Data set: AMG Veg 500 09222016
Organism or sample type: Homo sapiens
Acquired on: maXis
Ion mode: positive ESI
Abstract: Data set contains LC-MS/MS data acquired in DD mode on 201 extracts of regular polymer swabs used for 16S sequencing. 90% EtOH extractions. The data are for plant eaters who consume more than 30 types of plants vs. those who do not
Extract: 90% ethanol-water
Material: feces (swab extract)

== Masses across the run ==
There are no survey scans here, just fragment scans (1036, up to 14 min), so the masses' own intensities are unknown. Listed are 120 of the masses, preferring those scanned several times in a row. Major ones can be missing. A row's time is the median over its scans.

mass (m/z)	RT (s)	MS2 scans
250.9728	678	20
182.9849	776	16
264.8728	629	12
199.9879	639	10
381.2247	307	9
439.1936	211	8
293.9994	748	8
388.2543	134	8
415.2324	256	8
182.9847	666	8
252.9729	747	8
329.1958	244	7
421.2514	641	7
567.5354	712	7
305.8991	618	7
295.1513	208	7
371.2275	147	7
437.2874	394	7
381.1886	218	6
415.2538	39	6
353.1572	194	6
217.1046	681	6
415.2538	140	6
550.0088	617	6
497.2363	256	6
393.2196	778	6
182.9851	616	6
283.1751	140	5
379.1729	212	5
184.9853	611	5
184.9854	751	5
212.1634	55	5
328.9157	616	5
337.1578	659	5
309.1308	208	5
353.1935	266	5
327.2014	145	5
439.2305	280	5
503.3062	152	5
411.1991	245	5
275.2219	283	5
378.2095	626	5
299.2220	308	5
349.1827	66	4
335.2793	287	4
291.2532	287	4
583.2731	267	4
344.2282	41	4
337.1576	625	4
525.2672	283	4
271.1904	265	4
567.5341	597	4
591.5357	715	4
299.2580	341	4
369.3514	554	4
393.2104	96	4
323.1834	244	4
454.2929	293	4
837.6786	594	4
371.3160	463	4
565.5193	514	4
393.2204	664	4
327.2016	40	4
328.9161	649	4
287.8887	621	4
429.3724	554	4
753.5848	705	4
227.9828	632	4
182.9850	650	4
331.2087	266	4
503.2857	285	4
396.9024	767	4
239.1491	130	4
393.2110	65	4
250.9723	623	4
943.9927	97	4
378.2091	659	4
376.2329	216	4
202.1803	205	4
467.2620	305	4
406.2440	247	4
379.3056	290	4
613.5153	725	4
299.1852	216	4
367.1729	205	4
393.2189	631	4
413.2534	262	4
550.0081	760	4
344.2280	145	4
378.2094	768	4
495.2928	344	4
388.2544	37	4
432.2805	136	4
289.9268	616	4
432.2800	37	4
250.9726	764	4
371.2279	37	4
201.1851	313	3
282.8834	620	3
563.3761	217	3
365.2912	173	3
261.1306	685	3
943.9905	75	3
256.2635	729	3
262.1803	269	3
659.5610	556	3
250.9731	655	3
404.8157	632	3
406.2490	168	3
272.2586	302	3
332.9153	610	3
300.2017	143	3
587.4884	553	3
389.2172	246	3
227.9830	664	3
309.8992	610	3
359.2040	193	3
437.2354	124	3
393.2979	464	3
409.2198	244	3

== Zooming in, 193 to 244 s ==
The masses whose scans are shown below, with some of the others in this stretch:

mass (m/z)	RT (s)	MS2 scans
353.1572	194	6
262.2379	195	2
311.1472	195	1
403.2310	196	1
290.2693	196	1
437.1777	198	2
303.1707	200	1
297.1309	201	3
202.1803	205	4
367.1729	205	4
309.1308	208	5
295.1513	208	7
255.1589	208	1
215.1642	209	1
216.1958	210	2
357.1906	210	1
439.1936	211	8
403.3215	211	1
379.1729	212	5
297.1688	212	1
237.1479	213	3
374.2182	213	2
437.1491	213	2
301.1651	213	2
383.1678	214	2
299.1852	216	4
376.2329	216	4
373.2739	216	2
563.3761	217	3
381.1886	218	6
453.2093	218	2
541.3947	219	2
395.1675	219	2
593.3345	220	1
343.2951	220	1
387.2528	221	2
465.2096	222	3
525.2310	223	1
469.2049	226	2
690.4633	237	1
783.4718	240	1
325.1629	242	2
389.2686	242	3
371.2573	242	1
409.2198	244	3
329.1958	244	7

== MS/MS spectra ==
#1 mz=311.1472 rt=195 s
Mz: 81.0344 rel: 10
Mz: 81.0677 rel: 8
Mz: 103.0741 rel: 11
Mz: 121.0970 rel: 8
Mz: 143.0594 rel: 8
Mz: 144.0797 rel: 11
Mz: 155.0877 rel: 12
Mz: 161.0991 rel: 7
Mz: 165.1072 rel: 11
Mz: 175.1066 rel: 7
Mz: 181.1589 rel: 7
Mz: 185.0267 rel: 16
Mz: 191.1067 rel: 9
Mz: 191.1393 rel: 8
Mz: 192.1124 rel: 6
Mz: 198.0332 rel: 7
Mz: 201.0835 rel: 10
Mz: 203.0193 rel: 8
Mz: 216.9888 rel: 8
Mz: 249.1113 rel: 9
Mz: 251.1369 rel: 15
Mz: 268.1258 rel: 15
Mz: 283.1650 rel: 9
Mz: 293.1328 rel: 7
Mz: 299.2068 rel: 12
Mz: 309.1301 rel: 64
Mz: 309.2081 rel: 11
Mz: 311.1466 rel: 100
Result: Ranked ion formulas (unconfirmed): C12H19N6O4+ 0.15. By mass alone: 144.0797 C10H10N+, 143.0594 C9H7N2+, 121.0970 C4H13N2O2+.

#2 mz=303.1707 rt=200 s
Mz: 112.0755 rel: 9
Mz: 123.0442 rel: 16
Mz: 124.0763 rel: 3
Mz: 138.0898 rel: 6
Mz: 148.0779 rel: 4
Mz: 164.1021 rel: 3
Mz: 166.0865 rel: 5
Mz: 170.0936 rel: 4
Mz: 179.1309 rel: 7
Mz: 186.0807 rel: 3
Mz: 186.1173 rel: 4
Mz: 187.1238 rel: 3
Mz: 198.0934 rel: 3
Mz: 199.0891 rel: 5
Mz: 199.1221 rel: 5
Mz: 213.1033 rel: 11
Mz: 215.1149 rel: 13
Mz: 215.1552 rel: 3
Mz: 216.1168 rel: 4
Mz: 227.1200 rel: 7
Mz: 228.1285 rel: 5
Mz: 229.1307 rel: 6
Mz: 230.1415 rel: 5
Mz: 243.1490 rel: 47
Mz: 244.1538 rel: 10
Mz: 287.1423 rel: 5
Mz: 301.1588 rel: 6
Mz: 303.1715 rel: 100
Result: Losses from the precursor: C2H4O2 to 243.1490. By mass alone: 112.0755 C6H10NO+.

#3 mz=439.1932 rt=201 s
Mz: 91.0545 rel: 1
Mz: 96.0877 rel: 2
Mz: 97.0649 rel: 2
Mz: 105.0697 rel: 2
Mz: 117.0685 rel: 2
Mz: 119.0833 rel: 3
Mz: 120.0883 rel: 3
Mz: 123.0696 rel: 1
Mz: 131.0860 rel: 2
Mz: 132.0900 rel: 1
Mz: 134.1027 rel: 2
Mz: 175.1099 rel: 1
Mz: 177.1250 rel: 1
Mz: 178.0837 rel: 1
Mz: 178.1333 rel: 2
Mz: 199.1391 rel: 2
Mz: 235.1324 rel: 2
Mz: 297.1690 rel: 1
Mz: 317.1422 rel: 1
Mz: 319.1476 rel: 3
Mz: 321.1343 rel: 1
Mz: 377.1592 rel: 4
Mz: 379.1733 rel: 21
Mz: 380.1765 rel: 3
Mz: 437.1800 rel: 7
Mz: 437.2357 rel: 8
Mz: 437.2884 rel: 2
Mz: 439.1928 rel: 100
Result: Best ion formula, uncertain: C20H32NaO9+.
Fragment ions: 91.0545 C7H7+; 97.0649 C6H9O+; 105.0697 C8H9+; 117.0685 C9H9+; 177.1250 C10H18NaO+; 235.1324 C14H19O3+; 297.1690 C16H25O5+; 379.1733 C20H27O7+; 439.1928 C20H32NaO9+ (precursor)

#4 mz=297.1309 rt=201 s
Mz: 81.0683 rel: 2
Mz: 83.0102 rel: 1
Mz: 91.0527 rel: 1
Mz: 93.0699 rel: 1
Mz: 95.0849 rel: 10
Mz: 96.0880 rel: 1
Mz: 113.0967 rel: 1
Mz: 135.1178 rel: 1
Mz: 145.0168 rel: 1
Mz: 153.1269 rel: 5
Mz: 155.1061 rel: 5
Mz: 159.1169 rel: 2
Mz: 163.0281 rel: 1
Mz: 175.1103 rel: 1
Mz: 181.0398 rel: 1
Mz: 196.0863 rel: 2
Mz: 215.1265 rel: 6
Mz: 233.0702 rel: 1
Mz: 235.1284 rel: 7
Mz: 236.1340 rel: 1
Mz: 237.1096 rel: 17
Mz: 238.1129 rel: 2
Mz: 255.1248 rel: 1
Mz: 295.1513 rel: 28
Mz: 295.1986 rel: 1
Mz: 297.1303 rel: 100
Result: C13H22NaO6+; most likely C13H22O6 as [M+Na]+. No structure assigned. Likely class: Carboxylic acids and derivatives.
Fragment ions: 83.0102 C2H4NaO2+; 95.0849 C7H11+; 153.1269 C10H17O+; 155.1061 C9H15O2+; 159.1169 C12H15+; 215.1265 C11H19O4+ loss of C2H3NaO2; 237.1096 C11H18NaO4+ loss of C2H4O2; 297.1303 C13H22NaO6+ (precursor)
Ranked candidates for C13H22O6 [M+Na]+: 2,2-bis(acetyloxymethyl)pentyl acetate, CCCC(COC(C)=O)(COC(C)=O)COC(C)=O: 24%; CCCCC(OC(C)=O)C(COC(C)=O)OC(C)=O (in silico): 4%; 4,7-diacetyloxyheptyl acetate, CC(=O)OCCCC(CCCOC(C)=O)OC(C)=O: 4%; (3,5-diacetyloxy-2,4-dimethylpentyl) acetate, CC(=O)OCC(C)C(OC(C)=O)C(C)COC(C)=O: 3%; none of these: 65%

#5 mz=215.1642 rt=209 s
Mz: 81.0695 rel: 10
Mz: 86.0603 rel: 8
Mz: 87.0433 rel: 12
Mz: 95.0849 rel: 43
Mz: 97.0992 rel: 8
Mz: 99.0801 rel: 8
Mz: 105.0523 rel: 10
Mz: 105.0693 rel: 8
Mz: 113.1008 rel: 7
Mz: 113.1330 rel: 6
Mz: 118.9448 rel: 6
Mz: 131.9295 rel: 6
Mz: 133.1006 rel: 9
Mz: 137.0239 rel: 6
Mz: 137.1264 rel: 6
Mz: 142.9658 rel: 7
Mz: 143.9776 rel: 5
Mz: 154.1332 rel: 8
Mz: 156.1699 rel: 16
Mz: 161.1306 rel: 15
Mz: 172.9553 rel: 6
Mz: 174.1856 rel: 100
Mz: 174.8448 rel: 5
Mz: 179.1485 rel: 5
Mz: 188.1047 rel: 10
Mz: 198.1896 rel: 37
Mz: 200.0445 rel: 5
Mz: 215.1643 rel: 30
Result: Best ion formula, uncertain: C12H23O3+. The call may need more than this one scan. Some main peaks are unassigned, so the spectrum may be mixed.

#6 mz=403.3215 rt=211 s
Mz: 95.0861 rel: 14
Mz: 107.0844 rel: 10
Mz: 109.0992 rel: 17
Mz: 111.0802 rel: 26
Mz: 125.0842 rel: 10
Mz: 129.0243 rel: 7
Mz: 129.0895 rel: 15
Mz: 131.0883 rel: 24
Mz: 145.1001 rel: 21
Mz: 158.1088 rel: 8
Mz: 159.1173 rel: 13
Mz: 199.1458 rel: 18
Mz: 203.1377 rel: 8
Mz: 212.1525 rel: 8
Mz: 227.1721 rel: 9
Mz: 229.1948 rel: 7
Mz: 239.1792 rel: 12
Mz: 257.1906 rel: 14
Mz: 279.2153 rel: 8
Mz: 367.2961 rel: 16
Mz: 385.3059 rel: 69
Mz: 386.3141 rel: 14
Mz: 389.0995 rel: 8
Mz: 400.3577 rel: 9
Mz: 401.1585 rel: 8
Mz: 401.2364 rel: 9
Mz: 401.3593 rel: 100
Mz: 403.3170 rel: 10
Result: Best ion formula, uncertain: C26H43O3+.

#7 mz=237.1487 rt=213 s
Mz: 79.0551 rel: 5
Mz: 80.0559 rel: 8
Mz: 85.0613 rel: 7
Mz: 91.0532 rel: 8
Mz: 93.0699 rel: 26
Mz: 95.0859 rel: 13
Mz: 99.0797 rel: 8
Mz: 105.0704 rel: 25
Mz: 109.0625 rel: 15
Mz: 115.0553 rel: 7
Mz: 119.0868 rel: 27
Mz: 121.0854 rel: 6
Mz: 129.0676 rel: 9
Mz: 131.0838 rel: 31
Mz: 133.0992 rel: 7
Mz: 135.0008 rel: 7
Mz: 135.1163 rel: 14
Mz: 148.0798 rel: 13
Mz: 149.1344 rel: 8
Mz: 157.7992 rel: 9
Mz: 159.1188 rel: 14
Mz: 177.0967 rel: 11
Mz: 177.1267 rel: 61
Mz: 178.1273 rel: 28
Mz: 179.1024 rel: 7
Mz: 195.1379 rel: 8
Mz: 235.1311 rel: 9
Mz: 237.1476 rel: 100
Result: Ion formula C14H21O3+; adduct and structure open.

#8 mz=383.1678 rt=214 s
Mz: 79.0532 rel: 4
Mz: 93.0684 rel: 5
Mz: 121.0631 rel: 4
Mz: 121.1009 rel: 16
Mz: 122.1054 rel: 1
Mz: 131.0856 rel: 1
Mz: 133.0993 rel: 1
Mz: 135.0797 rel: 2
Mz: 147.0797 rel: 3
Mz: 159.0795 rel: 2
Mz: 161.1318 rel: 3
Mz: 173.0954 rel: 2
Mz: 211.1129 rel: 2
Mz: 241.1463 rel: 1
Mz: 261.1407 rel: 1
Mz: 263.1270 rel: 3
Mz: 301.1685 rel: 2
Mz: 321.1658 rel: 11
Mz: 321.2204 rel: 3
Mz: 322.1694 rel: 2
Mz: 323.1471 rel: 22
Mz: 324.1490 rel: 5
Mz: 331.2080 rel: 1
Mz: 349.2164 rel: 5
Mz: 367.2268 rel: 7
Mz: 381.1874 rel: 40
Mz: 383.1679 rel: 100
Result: C17H28NaO8+; most likely C17H28O8 as [M+Na]+. No structure assigned.

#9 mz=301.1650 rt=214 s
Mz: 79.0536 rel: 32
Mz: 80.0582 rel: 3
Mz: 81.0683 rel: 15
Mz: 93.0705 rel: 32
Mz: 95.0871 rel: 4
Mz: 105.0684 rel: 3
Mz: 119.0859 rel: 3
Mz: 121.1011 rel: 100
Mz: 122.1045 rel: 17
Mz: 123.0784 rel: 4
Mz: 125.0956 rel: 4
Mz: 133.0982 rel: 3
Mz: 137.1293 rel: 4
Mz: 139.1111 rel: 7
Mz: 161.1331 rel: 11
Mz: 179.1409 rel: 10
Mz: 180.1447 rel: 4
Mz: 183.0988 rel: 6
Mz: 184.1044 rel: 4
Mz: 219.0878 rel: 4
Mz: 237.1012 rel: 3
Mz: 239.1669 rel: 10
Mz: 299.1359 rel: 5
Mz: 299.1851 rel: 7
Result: C15H25O6+; most likely C15H24O6 as [M+H]+. No structure assigned. A better scan would help confirm this.
Fragment ions: 79.0536 C6H7+; 93.0705 C7H9+; 121.1011 C9H13+; 125.0956 C8H13O+; 139.1111 C9H15O+

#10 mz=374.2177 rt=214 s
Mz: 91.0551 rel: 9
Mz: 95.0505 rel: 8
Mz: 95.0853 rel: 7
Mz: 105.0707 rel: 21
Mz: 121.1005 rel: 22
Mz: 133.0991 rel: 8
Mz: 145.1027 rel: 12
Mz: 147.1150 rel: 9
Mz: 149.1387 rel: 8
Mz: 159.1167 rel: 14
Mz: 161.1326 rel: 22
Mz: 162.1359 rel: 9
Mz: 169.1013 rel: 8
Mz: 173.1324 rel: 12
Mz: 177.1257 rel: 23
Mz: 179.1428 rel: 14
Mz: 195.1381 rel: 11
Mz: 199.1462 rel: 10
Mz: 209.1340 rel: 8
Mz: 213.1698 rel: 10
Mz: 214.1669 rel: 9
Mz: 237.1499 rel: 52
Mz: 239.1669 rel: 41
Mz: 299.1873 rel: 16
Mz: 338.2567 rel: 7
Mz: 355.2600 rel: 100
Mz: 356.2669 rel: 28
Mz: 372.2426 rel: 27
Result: Ion formula C18H32NO7+; adduct and structure open. This ion alone may not settle the call.

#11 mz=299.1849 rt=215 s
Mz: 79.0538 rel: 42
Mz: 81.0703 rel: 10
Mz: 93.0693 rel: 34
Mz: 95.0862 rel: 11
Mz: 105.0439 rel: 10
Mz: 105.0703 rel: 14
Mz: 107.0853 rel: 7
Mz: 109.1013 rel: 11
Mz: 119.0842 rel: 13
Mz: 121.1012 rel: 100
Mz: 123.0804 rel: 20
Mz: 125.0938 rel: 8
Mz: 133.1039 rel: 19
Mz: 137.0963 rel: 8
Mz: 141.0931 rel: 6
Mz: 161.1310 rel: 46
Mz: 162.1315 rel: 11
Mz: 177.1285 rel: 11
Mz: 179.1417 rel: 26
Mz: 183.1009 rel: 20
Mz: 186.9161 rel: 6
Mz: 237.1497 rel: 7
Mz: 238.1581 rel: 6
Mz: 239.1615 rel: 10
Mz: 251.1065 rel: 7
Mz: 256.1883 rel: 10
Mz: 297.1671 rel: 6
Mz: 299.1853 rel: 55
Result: [M+H]+ of C16H26O5; best candidate, uncertain: Artemether, COC1OC2OC3(C)CCC4C(C)CCC(C1C)C24OO3. A better scan would help confirm this.
Fragment ions: 79.0538 C6H7+; 81.0703 C6H9+; 93.0693 C7H9+; 105.0703 C8H9+; 107.0853 C8H11+; 109.1013 C8H13+; 119.0842 C9H11+; 121.1012 C9H13+; 123.0804 C8H11O+; 137.0963 C9H13O+; 161.1310 C12H17+; 179.1417 C12H19O+; 183.1009 C10H15O3+; 299.1853 C16H27O5+ (precursor)
Ranked candidates for C16H26O5 [M+H]+: Artemether, COC1OC2OC3(C)CCC4C(C)CCC(C1C)C24OO3: 54%; COC1OC(OC(C)=O)C23OCCC2C(C)CCC3C1C: 15%; [(E)-10-acetyloxy-6-oxododec-7-enyl] acetate, CCC(CC=CC(=O)CCCCCOC(C)=O)OC(C)=O: 3%; none of these: 28%

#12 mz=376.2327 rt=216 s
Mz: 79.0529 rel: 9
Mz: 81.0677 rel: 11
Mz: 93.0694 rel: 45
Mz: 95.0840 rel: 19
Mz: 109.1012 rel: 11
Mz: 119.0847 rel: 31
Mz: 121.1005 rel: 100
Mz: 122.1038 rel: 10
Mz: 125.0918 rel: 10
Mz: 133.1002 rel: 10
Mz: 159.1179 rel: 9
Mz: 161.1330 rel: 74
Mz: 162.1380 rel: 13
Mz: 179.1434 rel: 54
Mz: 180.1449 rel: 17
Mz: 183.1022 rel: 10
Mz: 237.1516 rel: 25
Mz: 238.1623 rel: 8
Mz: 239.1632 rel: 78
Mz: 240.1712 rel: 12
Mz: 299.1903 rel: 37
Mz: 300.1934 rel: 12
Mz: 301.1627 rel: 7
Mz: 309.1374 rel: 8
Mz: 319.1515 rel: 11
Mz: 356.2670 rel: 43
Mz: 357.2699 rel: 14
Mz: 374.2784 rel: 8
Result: Ion formula C18H34NO7+; adduct and structure open. A better scan would help confirm this.

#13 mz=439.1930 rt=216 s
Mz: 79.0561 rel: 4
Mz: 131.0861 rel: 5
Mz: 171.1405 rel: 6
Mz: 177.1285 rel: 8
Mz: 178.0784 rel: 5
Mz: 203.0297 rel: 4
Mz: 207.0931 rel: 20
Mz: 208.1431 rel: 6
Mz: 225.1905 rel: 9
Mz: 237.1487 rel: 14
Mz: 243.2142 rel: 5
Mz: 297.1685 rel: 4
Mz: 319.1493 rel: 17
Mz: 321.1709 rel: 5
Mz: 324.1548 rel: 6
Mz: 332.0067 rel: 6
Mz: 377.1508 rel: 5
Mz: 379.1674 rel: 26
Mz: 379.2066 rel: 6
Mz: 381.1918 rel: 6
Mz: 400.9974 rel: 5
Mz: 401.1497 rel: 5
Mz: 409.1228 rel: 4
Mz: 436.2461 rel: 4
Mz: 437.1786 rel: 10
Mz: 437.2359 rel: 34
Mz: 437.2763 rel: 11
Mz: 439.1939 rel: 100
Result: Best ion formula, uncertain: C20H32NaO9+. A better scan would help confirm this.

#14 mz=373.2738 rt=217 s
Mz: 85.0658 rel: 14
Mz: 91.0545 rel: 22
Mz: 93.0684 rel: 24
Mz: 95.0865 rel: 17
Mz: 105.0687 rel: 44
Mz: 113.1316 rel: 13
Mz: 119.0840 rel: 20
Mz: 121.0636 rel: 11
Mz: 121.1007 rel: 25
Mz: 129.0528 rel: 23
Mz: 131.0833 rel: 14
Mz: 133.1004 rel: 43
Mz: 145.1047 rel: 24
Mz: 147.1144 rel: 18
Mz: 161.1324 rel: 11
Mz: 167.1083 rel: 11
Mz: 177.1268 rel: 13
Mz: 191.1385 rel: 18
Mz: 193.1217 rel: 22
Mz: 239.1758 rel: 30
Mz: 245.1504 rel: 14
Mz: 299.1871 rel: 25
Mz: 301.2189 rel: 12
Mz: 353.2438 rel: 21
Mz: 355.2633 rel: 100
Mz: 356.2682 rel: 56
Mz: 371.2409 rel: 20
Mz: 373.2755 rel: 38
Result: Ion formula C24H37O3+; adduct and structure open.

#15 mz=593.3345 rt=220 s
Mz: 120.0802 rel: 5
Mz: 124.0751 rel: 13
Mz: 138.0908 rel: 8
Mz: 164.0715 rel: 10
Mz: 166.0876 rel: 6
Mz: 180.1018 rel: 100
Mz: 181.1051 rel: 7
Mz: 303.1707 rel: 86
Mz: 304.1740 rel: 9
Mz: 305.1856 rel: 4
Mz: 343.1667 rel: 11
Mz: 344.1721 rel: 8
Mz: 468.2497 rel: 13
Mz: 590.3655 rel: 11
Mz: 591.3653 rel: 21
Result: [M+H]+ of C33H44N4O6; a weak lead is Urobilinogen, CCC1=C(C)C(Cc2[nH]c(Cc3[nH]c(CC4NC(=O)C(C)=C4CC)c(C)c3CCC(=O)O)c(CCC(=O)O)c2C)NC1=O or something close to it.
Fragment ions: 120.0802 C8H10N+; 124.0751 C7H10NO+; 138.0908 C8H12NO+; 180.1018 C10H14NO2+; 303.1707 C20H21N3+•; 468.2497 C31H34NO3+
Ranked candidates for C33H44N4O6 [M+H]+: Urobilinogen, CCC1=C(C)C(Cc2[nH]c(Cc3[nH]c(CC4NC(=O)C(C)=C4CC)c(C)c3CCC(=O)O)c(CCC(=O)O)c2C)NC1=O: 40%; CCC1=C(C)C(Cc2[nH]c(Cc3[nH]c(CC4NC(=O)C(CC)=C4C)c(C)c3CCC(=O)O)c(CCC(=O)O)c2C)NC1=O: 6%; none of these: 54%

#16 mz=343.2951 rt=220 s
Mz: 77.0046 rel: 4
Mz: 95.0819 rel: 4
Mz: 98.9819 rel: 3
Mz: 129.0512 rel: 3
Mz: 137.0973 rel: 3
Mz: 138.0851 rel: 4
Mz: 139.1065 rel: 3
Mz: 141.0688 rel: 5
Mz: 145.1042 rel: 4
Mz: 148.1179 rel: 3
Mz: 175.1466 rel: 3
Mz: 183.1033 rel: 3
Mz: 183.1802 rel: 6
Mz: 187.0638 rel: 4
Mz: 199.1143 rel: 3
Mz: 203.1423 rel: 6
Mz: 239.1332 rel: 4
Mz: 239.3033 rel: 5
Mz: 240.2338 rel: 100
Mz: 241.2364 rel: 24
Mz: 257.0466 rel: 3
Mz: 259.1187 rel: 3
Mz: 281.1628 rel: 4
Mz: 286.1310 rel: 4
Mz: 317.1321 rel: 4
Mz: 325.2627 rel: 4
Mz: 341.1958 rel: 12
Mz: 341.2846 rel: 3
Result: Best ion formula, uncertain: C19H39N2O3+.

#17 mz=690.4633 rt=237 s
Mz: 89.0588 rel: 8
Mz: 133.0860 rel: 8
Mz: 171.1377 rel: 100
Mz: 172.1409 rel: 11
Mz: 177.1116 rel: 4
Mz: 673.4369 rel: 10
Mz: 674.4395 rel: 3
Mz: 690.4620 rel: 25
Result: Likely CCCCCCCC(=O)OCCOCCOCCOCCOCCOCCOCCOCCOCCOCCOCCOCCO (C32H64O14, [M+NH4]+). Likely class: Fatty Acyls.
Fragment ions: 89.0588 C4H9O2+; 133.0860 C6H13O3+; 171.1377 C10H19O2+; 177.1116 C8H17O4+; 690.4620 C32H68NO14+ (precursor)
Ranked candidates for C32H64O14 [M+NH4]+: CCCCCCCC(=O)OCCOCCOCCOCCOCCOCCOCCOCCOCCOCCOCCOCCO: 78%; none of these: 22%

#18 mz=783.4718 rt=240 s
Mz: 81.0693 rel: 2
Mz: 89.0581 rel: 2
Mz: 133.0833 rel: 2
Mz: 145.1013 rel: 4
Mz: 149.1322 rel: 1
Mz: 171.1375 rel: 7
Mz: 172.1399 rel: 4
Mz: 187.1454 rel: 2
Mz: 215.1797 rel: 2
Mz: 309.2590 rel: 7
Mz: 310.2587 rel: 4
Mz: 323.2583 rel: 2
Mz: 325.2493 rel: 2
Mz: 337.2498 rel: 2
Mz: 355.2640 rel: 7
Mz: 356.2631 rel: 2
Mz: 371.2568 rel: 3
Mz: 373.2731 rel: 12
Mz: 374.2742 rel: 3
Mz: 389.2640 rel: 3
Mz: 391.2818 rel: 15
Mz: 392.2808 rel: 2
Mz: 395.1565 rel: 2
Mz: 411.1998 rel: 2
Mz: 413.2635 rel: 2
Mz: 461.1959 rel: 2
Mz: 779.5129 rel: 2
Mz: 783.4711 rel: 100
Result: By mass alone: 171.1375 C10H19O2+, 149.1322 C11H17+, 81.0693 C6H9+.

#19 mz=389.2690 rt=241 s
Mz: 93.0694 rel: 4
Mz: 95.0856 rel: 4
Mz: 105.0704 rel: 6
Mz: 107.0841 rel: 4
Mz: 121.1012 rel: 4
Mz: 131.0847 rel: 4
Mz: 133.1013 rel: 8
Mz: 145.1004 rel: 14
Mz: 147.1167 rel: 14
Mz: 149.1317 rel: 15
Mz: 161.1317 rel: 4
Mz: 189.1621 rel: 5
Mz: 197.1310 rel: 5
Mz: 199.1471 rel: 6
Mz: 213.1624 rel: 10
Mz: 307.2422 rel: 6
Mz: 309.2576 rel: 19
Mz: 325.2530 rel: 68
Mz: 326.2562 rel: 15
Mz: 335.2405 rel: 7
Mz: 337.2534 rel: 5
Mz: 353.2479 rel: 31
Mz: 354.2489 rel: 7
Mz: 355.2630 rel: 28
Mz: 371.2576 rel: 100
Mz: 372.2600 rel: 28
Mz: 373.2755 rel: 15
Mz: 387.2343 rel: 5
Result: [M+H]+ of C24H36O4; a weak lead is 3,12-Diketocholanic acid, CC(CCC(=O)O)C1CCC2C3CCC4CC(=O)CCC4(C)C3CC(=O)C12C or something close to it.

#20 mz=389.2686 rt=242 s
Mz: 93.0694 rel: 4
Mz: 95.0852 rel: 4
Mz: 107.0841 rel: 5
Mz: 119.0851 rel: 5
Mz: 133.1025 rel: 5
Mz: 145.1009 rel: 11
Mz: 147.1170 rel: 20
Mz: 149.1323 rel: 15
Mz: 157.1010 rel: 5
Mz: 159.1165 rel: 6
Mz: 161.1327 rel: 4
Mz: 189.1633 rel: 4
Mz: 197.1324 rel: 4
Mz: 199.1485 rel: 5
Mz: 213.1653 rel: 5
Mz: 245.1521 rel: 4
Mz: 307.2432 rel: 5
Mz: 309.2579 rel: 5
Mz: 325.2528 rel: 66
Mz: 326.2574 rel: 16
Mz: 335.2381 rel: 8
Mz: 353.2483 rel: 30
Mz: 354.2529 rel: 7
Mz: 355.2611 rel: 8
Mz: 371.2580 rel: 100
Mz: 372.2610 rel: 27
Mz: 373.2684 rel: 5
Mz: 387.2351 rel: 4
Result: Ion formula C24H37O4+; adduct and structure open.

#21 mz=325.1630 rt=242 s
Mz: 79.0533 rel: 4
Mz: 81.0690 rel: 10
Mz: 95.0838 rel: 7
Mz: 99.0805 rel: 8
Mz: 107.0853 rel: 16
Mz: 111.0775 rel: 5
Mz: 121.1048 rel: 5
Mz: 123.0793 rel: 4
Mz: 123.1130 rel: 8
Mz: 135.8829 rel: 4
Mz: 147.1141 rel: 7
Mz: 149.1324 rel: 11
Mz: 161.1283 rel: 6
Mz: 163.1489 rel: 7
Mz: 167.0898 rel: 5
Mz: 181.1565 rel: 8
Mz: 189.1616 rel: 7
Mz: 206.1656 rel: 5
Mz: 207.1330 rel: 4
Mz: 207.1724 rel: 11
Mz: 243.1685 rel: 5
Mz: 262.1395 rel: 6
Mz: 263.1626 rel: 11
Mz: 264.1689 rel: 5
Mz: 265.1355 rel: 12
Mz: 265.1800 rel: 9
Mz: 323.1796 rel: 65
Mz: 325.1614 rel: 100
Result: By mass alone: 161.1283 C7H17N2O2+, 149.1324 C11H17+, 107.0853 C8H11+, 99.0805 C6H11O+, 81.0690 C6H9+.

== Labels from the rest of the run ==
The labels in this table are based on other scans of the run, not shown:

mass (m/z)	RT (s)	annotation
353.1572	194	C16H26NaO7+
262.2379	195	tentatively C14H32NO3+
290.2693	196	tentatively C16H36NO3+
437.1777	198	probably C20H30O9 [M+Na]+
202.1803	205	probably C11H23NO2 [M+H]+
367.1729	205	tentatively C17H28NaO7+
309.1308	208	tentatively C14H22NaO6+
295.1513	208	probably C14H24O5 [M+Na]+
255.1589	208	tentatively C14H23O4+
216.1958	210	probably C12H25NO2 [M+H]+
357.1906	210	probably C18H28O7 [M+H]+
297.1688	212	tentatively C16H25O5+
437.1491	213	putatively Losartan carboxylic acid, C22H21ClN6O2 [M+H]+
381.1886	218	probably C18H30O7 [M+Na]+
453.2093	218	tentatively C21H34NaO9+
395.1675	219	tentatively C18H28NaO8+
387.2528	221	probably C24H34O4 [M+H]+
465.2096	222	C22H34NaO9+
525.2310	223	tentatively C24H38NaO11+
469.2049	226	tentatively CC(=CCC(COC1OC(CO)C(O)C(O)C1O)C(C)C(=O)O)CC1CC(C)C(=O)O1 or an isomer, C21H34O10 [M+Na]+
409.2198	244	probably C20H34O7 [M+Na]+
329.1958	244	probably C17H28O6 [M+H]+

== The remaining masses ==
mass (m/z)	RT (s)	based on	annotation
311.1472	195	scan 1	unassigned
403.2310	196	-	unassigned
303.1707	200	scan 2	unassigned
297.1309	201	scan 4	probably C13H22O6 [M+Na]+
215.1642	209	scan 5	tentatively C12H23O3+ (the spectrum may be mixed)
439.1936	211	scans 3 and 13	tentatively C20H32NaO9+
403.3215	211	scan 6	tentatively C26H43O3+
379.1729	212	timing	probably [M+Na]+ of the molecule that gives 357.1906 (C18H28O7)
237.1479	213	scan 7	probably C14H21O3+
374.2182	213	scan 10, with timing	probably [M+NH4]+ of the molecule that gives 357.1906 (C18H28O7)
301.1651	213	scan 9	probably C15H24O6 [M+H]+
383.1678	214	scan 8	probably C17H28O8 [M+Na]+
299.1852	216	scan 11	tentatively Artemether, C16H26O5 [M+H]+
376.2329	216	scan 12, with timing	probably [M+NH4]+ of the molecule that gives 381.1886 (C18H30O7)
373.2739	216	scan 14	probably C24H37O3+
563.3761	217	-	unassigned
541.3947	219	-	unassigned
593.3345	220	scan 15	tentatively Urobilinogen or an isomer, C33H44N4O6 [M+H]+
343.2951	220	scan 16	tentatively C19H39N2O3+
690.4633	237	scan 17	likely CCCCCCCC(=O)OCCOCCOCCOCCOCCOCCOCCOCCOCCOCCOCCOCCO, C32H64O14 [M+NH4]+, usually a lab contaminant
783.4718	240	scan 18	unassigned
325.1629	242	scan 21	unassigned
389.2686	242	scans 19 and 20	tentatively 3,12-Diketocholanic acid or an isomer, C24H36O4 [M+H]+
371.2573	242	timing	probably [M+H-H2O]+ of the molecule that gives 389.2686 (tentatively 3,12-Diketocholanic acid or an isomer)

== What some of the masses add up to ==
- At 210 s, 3 masses probably come from one molecule, C18H28O7: 357.1906 [M+H]+, 379.1729 [M+Na]+ and 374.2182 [M+NH4]+.
- At 218 s, 2 masses probably come from one molecule, C18H30O7: 381.1886 [M+Na]+ and 376.2329 [M+NH4]+.
- At 242 s, 2 masses probably come from one molecule, tentatively 3,12-Diketocholanic acid or an isomer (C24H36O4): 389.2686 [M+H]+ and 371.2573 [M+H-H2O]+.